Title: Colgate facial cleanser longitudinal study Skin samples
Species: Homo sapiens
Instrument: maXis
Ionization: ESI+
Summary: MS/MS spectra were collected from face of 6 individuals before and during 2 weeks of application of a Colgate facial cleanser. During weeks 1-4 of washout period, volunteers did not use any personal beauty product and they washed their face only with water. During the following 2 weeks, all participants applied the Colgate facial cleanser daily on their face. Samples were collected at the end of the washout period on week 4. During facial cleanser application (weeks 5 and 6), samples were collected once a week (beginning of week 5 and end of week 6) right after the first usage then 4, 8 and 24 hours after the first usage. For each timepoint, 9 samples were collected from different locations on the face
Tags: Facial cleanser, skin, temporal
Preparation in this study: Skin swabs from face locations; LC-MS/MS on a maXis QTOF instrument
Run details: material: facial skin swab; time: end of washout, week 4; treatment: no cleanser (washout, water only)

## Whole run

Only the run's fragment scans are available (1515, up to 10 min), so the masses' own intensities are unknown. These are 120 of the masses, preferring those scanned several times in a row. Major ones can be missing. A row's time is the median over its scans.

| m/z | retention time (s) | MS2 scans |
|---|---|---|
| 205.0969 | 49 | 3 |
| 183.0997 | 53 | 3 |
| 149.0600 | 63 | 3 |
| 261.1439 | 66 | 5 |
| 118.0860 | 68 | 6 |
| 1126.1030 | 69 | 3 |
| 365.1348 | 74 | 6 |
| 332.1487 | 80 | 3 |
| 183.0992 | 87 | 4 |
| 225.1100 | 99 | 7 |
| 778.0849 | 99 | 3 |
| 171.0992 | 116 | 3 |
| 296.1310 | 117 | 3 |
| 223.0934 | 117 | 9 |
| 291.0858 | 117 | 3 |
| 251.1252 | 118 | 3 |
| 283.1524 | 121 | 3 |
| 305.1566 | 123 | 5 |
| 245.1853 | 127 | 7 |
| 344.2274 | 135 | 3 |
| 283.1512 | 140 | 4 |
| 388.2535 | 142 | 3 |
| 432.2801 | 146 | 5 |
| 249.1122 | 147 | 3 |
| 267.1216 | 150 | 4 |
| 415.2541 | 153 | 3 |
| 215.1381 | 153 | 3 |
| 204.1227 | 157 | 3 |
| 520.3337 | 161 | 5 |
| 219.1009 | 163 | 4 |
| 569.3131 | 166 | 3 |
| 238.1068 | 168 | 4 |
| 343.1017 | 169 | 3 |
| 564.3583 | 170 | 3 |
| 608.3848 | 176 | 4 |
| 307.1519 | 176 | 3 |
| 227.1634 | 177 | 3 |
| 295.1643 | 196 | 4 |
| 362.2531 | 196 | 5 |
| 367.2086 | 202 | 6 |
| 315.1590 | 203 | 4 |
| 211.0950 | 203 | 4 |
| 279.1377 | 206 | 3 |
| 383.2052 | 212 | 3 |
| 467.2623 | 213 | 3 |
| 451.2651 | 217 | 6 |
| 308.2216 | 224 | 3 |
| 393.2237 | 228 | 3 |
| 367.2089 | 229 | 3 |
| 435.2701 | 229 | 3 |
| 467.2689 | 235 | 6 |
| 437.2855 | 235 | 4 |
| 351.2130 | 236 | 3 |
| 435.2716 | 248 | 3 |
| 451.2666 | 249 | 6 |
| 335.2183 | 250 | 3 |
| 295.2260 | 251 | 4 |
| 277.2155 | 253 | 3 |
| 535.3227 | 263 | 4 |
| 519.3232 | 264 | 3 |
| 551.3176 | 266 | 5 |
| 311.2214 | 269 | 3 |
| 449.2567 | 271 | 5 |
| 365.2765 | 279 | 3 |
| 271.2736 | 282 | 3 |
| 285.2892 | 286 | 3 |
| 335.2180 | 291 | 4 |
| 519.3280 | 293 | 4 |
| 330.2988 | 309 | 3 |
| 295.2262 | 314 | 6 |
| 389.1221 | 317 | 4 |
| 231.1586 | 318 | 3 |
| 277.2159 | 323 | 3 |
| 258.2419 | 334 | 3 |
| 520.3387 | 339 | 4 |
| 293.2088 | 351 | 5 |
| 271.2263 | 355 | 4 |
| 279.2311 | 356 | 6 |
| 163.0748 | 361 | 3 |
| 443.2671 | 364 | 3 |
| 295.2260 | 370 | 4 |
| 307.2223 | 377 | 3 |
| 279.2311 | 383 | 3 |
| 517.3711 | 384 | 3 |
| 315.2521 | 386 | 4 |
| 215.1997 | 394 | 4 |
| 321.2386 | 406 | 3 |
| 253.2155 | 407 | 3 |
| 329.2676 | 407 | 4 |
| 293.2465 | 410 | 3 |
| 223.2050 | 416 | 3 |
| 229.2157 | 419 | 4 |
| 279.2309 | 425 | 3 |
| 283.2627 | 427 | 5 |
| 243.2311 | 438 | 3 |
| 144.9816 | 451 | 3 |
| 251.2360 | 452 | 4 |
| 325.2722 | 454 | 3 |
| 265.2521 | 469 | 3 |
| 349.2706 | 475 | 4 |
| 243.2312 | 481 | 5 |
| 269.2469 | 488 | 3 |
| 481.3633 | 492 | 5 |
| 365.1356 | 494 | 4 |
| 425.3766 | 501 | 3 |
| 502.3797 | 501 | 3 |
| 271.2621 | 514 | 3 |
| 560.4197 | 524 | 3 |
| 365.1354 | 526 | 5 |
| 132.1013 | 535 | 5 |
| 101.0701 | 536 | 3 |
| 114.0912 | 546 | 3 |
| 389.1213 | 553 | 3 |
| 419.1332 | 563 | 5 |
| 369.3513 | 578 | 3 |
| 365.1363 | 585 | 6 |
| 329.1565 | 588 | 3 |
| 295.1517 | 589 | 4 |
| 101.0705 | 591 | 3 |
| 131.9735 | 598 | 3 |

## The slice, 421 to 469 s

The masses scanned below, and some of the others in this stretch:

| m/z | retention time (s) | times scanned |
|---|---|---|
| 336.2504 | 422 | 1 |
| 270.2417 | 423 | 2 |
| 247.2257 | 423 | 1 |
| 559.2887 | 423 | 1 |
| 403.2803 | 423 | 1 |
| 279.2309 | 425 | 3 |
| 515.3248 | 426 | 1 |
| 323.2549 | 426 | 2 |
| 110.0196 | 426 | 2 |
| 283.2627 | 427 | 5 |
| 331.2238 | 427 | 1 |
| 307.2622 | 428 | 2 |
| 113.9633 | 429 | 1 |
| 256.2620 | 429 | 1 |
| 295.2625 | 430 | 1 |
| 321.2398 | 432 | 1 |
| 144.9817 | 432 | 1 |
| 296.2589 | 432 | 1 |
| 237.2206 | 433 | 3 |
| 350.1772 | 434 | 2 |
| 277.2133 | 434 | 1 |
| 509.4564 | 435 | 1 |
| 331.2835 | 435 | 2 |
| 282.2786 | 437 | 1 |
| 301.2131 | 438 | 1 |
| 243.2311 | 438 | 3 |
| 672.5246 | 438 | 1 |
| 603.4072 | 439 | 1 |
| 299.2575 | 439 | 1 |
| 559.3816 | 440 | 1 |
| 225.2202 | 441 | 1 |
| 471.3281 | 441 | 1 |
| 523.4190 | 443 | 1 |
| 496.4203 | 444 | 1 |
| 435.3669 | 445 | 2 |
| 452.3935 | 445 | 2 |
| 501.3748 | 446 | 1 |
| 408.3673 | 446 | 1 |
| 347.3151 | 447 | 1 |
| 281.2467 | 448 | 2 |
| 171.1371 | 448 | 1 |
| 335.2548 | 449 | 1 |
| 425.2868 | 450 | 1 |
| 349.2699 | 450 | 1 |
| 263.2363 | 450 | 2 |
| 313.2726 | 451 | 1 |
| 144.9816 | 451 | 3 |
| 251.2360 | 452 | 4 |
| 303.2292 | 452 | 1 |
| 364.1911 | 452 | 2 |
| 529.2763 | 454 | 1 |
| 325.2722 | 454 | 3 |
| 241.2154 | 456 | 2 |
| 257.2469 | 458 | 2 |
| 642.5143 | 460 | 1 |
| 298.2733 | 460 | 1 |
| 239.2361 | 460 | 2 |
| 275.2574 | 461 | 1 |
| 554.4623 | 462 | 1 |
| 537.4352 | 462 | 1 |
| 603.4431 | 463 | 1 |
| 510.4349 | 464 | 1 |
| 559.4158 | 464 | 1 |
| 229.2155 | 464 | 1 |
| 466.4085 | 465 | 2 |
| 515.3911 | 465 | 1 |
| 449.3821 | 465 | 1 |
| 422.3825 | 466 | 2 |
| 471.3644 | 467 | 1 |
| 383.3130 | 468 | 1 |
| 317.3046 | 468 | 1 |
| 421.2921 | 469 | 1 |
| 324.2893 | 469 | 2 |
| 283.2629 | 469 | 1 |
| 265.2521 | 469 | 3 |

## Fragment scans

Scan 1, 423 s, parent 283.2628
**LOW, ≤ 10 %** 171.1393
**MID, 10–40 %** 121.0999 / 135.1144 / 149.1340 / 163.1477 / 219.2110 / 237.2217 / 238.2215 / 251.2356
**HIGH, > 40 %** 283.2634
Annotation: The ion is C18H35O2+.

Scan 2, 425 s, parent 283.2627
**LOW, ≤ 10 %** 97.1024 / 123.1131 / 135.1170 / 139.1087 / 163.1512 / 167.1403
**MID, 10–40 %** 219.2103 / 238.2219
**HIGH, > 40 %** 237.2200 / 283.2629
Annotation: C18H35O2+; most likely C18H34O2 as [M+H]+. No structure assigned. (p = 0.85). Class: Fatty Acyls.
Assigned peaks:
- 97.1024 C7H13+
- 135.1170 C10H15+
- 219.2103 C16H27+
- 237.2200 C16H29O+
- 283.2629 C18H35O2+ (precursor)

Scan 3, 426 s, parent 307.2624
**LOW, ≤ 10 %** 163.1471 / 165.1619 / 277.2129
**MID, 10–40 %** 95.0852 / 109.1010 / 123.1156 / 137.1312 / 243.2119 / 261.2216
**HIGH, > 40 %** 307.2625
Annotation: Tentatively the lipid FA 18:3 ethyl ester (C20H34O2, [M+H]+). (p = 0.57).
Assigned peaks:
- 95.0852 C7H11+
- 109.1010 C8H13+
- 123.1156 C9H15+
- 137.1312 C10H17+
- 163.1471 C12H19+
- 243.2119 C18H27+
- 261.2216 C18H29O+
- 307.2625 C20H35O2+ (precursor)

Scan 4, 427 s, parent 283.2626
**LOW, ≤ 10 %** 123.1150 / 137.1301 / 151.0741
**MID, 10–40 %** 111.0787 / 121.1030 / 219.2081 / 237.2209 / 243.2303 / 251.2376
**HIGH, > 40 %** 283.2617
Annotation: The ion is C18H35O2+.

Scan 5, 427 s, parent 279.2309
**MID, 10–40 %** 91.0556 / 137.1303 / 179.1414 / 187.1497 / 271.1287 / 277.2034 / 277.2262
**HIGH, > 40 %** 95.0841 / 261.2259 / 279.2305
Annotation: The ion is C18H31O2+. May be an in-source fragment. Much of the strong signal is not assigned to this ion.

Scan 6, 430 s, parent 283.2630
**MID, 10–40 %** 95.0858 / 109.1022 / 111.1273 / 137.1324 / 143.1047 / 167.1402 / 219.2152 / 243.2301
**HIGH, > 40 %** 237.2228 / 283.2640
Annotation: C18H35O2+; most likely C18H34O2 as [M+H]+. No structure assigned.

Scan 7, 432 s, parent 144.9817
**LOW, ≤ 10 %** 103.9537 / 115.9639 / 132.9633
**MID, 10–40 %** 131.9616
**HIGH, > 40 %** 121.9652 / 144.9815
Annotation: Reads as inorganic or metal-containing ion. (p = 0.80)

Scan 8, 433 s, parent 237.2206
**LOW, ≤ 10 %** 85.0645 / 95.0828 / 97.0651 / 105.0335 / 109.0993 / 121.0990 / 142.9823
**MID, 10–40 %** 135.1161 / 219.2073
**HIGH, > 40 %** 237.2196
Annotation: The ion is C16H29O+. May be an in-source fragment.

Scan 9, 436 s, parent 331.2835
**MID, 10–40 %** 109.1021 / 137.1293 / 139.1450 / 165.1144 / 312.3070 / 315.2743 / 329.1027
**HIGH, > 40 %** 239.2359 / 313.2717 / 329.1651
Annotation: Tentatively the lipid MG 16:0 (C19H38O4, [M+H]+).

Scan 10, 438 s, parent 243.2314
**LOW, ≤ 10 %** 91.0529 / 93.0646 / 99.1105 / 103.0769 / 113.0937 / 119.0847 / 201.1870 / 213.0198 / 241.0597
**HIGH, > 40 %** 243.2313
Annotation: C15H31O2+; most likely C15H30O2 as [M+H]+. No structure assigned.

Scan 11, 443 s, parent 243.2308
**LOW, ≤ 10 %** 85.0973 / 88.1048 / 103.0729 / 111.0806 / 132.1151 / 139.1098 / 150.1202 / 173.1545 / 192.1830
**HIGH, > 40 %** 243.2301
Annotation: C15H31O2+; most likely C15H30O2 as [M+H]+. No structure assigned.

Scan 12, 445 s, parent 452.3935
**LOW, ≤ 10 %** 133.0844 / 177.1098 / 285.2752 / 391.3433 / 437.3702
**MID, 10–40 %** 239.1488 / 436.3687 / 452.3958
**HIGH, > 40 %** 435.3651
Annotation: Best ion formula, uncertain: C24H54NO6+. This ion alone may not settle the call. (p = 0.90).
Assigned peaks:
- 239.1488 C10H23O6+
- 435.3651 C24H51O6+
- 452.3958 C24H54NO6+ (precursor)

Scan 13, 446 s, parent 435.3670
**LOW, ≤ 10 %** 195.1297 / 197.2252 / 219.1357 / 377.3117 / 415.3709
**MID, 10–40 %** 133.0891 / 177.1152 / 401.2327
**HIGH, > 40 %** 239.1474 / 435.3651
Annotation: C24H51O6+; most likely C24H50O6 as [M+H]+. No structure assigned. (p = 0.75).
Assigned peaks:
- 197.2252 C14H29+
- 239.1474 C10H23O6+
- 435.3651 C24H51O6+ (precursor)
Candidates for C24H50O6 [M+H]+, with the chance of each:
- CCCCCCCCCCCCCCOCCOCCOCCOCCOCCO: 0.38
- CCCCCCCCOCCOCCOCCOCCOCCOCCCCCC: 0.03
- not listed: 0.59

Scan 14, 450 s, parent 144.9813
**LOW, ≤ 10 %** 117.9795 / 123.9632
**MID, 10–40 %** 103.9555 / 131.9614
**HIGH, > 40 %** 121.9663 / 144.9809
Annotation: Reads as inorganic or metal-containing ion. (p = 0.80)

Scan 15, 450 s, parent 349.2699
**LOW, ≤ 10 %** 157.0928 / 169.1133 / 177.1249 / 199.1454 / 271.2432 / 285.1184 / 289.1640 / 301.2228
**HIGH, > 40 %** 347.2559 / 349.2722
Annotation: Best ion formula, uncertain: C20H38NaO3+. This ion alone may not settle the call.

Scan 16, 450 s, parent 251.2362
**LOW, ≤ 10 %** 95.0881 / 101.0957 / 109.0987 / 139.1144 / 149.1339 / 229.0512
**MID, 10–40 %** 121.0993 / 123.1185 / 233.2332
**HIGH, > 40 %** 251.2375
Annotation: Best ion formula, uncertain: C17H31O+.

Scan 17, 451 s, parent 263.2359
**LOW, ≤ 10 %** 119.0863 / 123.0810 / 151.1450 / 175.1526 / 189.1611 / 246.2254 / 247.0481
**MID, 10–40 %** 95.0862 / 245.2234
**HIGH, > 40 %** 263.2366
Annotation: The ion is C18H31O+.

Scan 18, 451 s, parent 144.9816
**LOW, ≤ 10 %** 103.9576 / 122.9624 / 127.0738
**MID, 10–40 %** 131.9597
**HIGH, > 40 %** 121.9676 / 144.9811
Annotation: Reads as inorganic or metal-containing ion. (p = 0.80)

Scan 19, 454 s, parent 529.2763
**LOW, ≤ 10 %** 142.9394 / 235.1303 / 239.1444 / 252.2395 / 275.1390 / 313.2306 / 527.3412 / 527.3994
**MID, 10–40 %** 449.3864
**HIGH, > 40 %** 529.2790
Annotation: Best ion formula, uncertain: C28H42NaO8+.

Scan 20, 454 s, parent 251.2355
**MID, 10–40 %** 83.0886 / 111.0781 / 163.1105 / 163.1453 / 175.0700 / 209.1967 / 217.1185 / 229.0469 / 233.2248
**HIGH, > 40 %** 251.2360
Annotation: The ion is C17H31O+. This scan alone may not settle the call.

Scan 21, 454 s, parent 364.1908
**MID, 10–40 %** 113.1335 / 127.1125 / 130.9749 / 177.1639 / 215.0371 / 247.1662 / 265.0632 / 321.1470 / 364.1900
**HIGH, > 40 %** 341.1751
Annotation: Fragments with one fitting formula: 127.1125 C8H15O+, 113.1335 C8H17+.

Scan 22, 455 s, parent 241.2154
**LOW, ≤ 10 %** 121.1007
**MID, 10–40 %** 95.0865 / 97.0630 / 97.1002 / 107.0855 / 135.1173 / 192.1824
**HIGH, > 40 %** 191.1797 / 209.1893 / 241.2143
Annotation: Tentatively the lipid FA 14:1 methyl ester (C15H28O2, [M+H]+). (p = 0.51).
Assigned peaks:
- 95.0865 C7H11+
- 97.1002 C7H13+
- 107.0855 C8H11+
- 121.1007 C9H13+
- 191.1797 C14H23+
- 209.1893 C14H25O+
- 241.2143 C15H29O2+ (precursor)

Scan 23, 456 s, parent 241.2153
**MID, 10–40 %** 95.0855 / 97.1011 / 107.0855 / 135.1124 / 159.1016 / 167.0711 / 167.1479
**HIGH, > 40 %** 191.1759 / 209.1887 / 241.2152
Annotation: C15H29O2+; most likely C15H28O2 as [M+H]+. No structure assigned. (p = 0.98). Class: Fatty Acyls.
Assigned peaks:
- 95.0855 C7H11+
- 97.1011 C7H13+
- 107.0855 C8H11+
- 209.1887 C14H25O+
- 241.2152 C15H29O2+ (precursor)

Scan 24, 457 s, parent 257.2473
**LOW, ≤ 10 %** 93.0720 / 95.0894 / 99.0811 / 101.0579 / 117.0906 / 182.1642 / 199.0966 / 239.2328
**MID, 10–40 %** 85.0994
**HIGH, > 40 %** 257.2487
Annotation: C16H33O2+; most likely C16H32O2 as [M+H]+. No structure assigned.

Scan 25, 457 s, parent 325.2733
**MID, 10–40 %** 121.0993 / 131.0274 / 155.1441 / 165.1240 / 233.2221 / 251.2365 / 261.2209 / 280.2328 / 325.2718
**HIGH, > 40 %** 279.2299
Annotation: Best ion formula, uncertain: C20H37O3+. (p = 0.84).
Assigned peaks:
- 155.1441 C10H19O+
- 251.2365 C17H31O+
- 261.2209 C18H29O+
- 279.2299 C18H31O2+
- 325.2718 C20H37O3+ (precursor)

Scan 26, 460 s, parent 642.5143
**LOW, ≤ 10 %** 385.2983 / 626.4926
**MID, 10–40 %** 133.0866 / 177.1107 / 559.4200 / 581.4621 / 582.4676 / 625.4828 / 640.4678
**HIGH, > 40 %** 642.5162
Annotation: The ion is C33H72NO10+. This scan alone may not settle the call.

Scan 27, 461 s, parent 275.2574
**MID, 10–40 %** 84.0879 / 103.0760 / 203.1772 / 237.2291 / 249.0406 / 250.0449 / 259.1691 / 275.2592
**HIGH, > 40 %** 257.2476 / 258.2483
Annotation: Best ion formula, uncertain: C16H35O3+.

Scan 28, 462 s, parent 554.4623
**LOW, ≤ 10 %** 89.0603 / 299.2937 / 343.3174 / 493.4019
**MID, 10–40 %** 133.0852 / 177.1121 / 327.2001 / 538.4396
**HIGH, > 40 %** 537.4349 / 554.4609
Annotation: [M+NH4]+ of C29H60O8; a weak lead is CCCCCCCCCCCCCCCOCCOCCOCCOCCOCCOCCOCCO or something close to it. (p = 0.65). Class: Organooxygen compounds.
Assigned peaks:
- 299.2937 C19H39O2+
- 327.2001 C14H31O8+
- 537.4349 C29H61O8+
- 554.4609 C29H64NO8+ (precursor)

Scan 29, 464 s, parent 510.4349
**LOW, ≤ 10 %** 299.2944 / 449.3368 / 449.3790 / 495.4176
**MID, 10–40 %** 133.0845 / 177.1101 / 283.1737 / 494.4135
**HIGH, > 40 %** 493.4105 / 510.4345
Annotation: [M+NH4]+ of C27H56O7; a weak lead is CCCCCCCCCCCCCCCOCCOCCOCCOCCOCCOCCO or something close to it. (p = 0.61). Class: Organooxygen compounds.
Assigned peaks:
- 283.1737 C12H27O7+
- 493.4105 C27H57O7+
- 510.4345 C27H60NO7+ (precursor)

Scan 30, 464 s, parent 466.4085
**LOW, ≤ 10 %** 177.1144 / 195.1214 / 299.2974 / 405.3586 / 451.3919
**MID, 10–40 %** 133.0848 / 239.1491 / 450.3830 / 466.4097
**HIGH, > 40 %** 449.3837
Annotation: [M+NH4]+ of C25H52O6; a weak lead is CCCCCCCCCCCCCCCOCCOCCOCCOCCOCCO or something close to it. (p = 0.58). Class: Organooxygen compounds.
Assigned peaks:
- 239.1491 C10H23O6+
- 449.3837 C25H53O6+
- 466.4097 C25H56NO6+ (precursor)

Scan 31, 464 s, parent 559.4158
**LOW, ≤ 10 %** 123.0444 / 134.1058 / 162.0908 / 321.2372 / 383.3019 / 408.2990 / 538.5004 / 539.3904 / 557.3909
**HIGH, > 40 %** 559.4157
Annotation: Appears at about the same time as scan 28, and the two masses fit one molecule, C29H60O8, as [M+NH4]+ there and [M+Na]+ here. The ion is then C29H60NaO8+.

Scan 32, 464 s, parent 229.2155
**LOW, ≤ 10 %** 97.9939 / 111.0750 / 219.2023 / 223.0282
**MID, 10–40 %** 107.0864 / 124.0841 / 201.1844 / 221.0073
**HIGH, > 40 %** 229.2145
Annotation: C14H29O2+; most likely C14H28O2 as [M+H]+. No structure assigned.

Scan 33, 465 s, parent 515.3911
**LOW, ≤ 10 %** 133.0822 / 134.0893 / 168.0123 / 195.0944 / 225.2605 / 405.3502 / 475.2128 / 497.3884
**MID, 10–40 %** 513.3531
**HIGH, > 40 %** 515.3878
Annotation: Appears at about the same time as scan 29, and together they fit one molecule, C27H56O7, as [M+NH4]+ there and [M+Na]+ here. So this ion is probably C27H56NaO7+.

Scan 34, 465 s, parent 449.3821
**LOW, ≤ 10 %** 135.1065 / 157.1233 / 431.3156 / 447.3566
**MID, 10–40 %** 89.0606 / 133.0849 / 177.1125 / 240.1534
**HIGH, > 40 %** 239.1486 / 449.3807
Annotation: Appears at about the same time as scan 30, and together they fit one molecule, C25H52O6, as [M+NH4]+ there and [M+H]+ here. That would make the ion C25H53O6+.
Assigned peaks:
- 157.1233 C9H17O2+
- 239.1486 C10H23O6+
- 449.3807 C25H53O6+ (precursor)
Candidates for C25H52O6 [M+H]+, with the chance of each:
- CCCCCCCCCCCCCCCOCCOCCOCCOCCOCCO: 0.31
- CCCCCCCCOCCOCCOCCOCCOCCOCCCCCCC: 0.09
- CCCCCCCCCCOCCOCCOCCOCCOCCOCCCCC: 0.06
- CCCCCCCCCCOCCOCCOCCOCCOCCOCC(C)CC: 0.04
- not listed: 0.50

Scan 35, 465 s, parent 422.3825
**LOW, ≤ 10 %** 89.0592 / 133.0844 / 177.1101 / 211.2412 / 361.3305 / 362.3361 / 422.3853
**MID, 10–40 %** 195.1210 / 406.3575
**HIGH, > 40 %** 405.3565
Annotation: [M+NH4]+ of C23H48O5; a weak lead is 2-[2-[2-(2-pentadecoxyethoxy)ethoxy]ethoxy]ethanol, CCCCCCCCCCCCCCCOCCOCCOCCOCCO or something close to it. (p = 0.64). Class: Organooxygen compounds.
Assigned peaks:
- 195.1210 C8H19O5+
- 405.3565 C23H49O5+
- 422.3853 C23H52NO5+ (precursor)

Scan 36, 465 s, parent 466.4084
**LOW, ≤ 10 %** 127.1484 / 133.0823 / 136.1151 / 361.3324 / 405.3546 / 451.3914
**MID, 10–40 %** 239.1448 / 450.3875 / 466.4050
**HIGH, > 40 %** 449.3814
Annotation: Best ion formula, uncertain: C25H56NO6+. This ion alone may not settle the call. (p = 0.82).
Assigned peaks:
- 127.1484 C9H19+
- 361.3324 C21H45O4+
- 405.3546 C23H49O5+
- 449.3814 C25H53O6+
- 466.4050 C25H56NO6+ (precursor)

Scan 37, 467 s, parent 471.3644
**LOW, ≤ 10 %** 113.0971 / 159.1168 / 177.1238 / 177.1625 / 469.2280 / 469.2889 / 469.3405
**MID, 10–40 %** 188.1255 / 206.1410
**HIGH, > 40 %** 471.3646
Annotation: Comes out with scan 30, and together they fit one molecule, C25H52O6, as [M+NH4]+ there and [M+Na]+ here. Without that clue: Best ion formula, uncertain: C27H51O6+. This scan alone may not settle the call.

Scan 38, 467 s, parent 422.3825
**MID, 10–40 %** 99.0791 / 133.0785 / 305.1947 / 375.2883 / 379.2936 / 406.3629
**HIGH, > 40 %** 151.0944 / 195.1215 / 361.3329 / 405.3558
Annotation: Best ion formula, uncertain: C23H52NO5+. This scan alone may not settle the call.

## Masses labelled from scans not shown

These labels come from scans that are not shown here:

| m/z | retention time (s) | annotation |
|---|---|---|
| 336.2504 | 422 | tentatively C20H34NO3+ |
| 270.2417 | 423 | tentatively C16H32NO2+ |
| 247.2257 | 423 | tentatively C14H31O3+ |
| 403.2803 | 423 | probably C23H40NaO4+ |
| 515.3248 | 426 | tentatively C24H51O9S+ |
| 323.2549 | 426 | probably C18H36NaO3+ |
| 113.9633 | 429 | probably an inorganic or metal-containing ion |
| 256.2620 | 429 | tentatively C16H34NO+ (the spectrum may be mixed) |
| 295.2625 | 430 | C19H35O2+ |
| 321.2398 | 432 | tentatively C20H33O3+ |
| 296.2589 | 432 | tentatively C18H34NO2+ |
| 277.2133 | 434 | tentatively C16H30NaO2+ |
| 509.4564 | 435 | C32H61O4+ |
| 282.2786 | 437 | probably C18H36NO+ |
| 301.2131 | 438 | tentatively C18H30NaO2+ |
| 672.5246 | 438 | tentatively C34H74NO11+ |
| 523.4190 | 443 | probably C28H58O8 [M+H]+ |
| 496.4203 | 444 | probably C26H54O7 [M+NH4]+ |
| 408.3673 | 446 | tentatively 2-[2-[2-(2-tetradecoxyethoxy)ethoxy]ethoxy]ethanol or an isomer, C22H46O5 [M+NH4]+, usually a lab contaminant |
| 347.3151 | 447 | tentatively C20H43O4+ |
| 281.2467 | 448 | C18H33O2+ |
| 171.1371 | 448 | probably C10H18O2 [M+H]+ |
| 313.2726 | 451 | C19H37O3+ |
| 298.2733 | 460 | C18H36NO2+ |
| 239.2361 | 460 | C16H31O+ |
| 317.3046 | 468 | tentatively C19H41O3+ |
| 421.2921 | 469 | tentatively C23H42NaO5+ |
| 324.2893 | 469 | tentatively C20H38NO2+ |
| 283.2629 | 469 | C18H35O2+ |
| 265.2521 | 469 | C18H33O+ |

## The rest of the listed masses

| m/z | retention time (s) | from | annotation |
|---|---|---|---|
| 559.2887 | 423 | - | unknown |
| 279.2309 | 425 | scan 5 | probably C18H31O2+ (the spectrum may be mixed) |
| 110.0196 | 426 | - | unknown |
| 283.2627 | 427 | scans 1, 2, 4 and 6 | probably C18H34O2 [M+H]+ |
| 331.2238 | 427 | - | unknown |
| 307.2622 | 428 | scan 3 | tentatively FA 18:3 ethyl ester, C20H34O2 [M+H]+ |
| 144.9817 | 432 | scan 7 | probably an inorganic or metal-containing ion |
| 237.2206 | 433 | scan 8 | probably C16H29O+ |
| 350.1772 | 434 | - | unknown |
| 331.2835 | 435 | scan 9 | tentatively MG 16:0, C19H38O4 [M+H]+ |
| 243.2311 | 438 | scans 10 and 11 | probably C15H30O2 [M+H]+ |
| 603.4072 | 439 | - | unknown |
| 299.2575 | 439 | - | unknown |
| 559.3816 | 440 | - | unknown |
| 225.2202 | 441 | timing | probably [M+H-H2O]+ of the molecule that gives 243.2311 (C15H30O2) |
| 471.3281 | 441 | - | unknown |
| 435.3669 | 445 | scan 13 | probably C24H50O6 [M+H]+ |
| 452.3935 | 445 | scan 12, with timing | probably [M+NH4]+ of the molecule that gives 435.3669 (C24H50O6) |
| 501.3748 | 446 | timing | probably [M+Na]+ of the molecule that gives 496.4203 (C26H54O7) |
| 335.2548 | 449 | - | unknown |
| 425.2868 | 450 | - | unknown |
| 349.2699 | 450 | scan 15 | tentatively C20H38NaO3+ |
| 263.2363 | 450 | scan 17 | probably C18H31O+ |
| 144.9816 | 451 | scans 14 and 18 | probably an inorganic or metal-containing ion |
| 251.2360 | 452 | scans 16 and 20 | tentatively C17H31O+ |
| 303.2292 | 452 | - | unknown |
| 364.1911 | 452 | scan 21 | unknown |
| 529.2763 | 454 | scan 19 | tentatively C28H42NaO8+ |
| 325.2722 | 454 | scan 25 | tentatively C20H37O3+ |
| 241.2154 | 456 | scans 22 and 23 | tentatively FA 14:1 methyl ester, C15H28O2 [M+H]+ |
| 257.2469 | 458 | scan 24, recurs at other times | probably C16H32O2 [M+H]+ (perhaps background, or a peak's tail) |
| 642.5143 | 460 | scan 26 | probably C33H72NO10+ |
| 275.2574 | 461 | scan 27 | tentatively C16H35O3+ |
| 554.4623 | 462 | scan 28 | tentatively CCCCCCCCCCCCCCCOCCOCCOCCOCCOCCOCCOCCO or an isomer, C29H60O8 [M+NH4]+, usually a lab contaminant |
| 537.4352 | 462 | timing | probably [M+H]+ of the molecule that gives 554.4623 (tentatively CCCCCCCCCCCCCCCOCCOCCOCCOCCOCCOCCOCCO or an isomer), usually a lab contaminant |
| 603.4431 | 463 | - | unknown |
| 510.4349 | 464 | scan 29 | tentatively CCCCCCCCCCCCCCCOCCOCCOCCOCCOCCOCCO or an isomer, C27H56O7 [M+NH4]+, usually a lab contaminant |
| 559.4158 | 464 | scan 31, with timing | probably [M+Na]+ of the molecule that gives 554.4623 (tentatively CCCCCCCCCCCCCCCOCCOCCOCCOCCOCCOCCOCCO or an isomer), usually a lab contaminant |
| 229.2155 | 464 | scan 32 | probably C14H28O2 [M+H]+ |
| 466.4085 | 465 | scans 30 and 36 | tentatively CCCCCCCCCCCCCCCOCCOCCOCCOCCOCCO or an isomer, C25H52O6 [M+NH4]+, usually a lab contaminant |
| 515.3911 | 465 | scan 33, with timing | probably [M+Na]+ of the molecule that gives 510.4349 (tentatively CCCCCCCCCCCCCCCOCCOCCOCCOCCOCCOCCO or an isomer), usually a lab contaminant |
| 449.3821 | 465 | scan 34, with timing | probably [M+H]+ of the molecule that gives 466.4085 (tentatively CCCCCCCCCCCCCCCOCCOCCOCCOCCOCCO or an isomer), usually a lab contaminant |
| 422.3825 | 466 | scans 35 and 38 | tentatively 2-[2-[2-(2-pentadecoxyethoxy)ethoxy]ethoxy]ethanol or an isomer, C23H48O5 [M+NH4]+, usually a lab contaminant |
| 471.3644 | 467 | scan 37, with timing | tentatively C27H51O6+, though it may just be [M+Na]+ of the molecule that gives 466.4085 (tentatively CCCCCCCCCCCCCCCOCCOCCOCCOCCOCCO or an isomer), usually a lab contaminant |
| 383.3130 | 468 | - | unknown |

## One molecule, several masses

- At 438 s, 2 masses probably come from one molecule, C15H30O2: 243.2311 [M+H]+ and 225.2202 [M+H-H2O]+.
- At 444 s, 2 masses probably come from one molecule, C26H54O7: 496.4203 [M+NH4]+ and 501.3748 [M+Na]+.
- At 445 s, 2 masses probably come from one molecule, C24H50O6: 435.3669 [M+H]+ and 452.3935 [M+NH4]+.
- At 462 s, 3 masses probably come from one molecule, tentatively CCCCCCCCCCCCCCCOCCOCCOCCOCCOCCOCCOCCO or an isomer (C29H60O8), usually a lab contaminant: 554.4623 [M+NH4]+, 537.4352 [M+H]+ and 559.4158 [M+Na]+.
- At 464 s, 2 masses probably come from one molecule, tentatively CCCCCCCCCCCCCCCOCCOCCOCCOCCOCCOCCO or an isomer (C27H56O7), usually a lab contaminant: 510.4349 [M+NH4]+ and 515.3911 [M+Na]+.
- At 465 s, 2 masses probably come from one molecule, tentatively CCCCCCCCCCCCCCCOCCOCCOCCOCCOCCO or an isomer (C25H52O6), usually a lab contaminant: 466.4085 [M+NH4]+ and 449.3821 [M+H]+.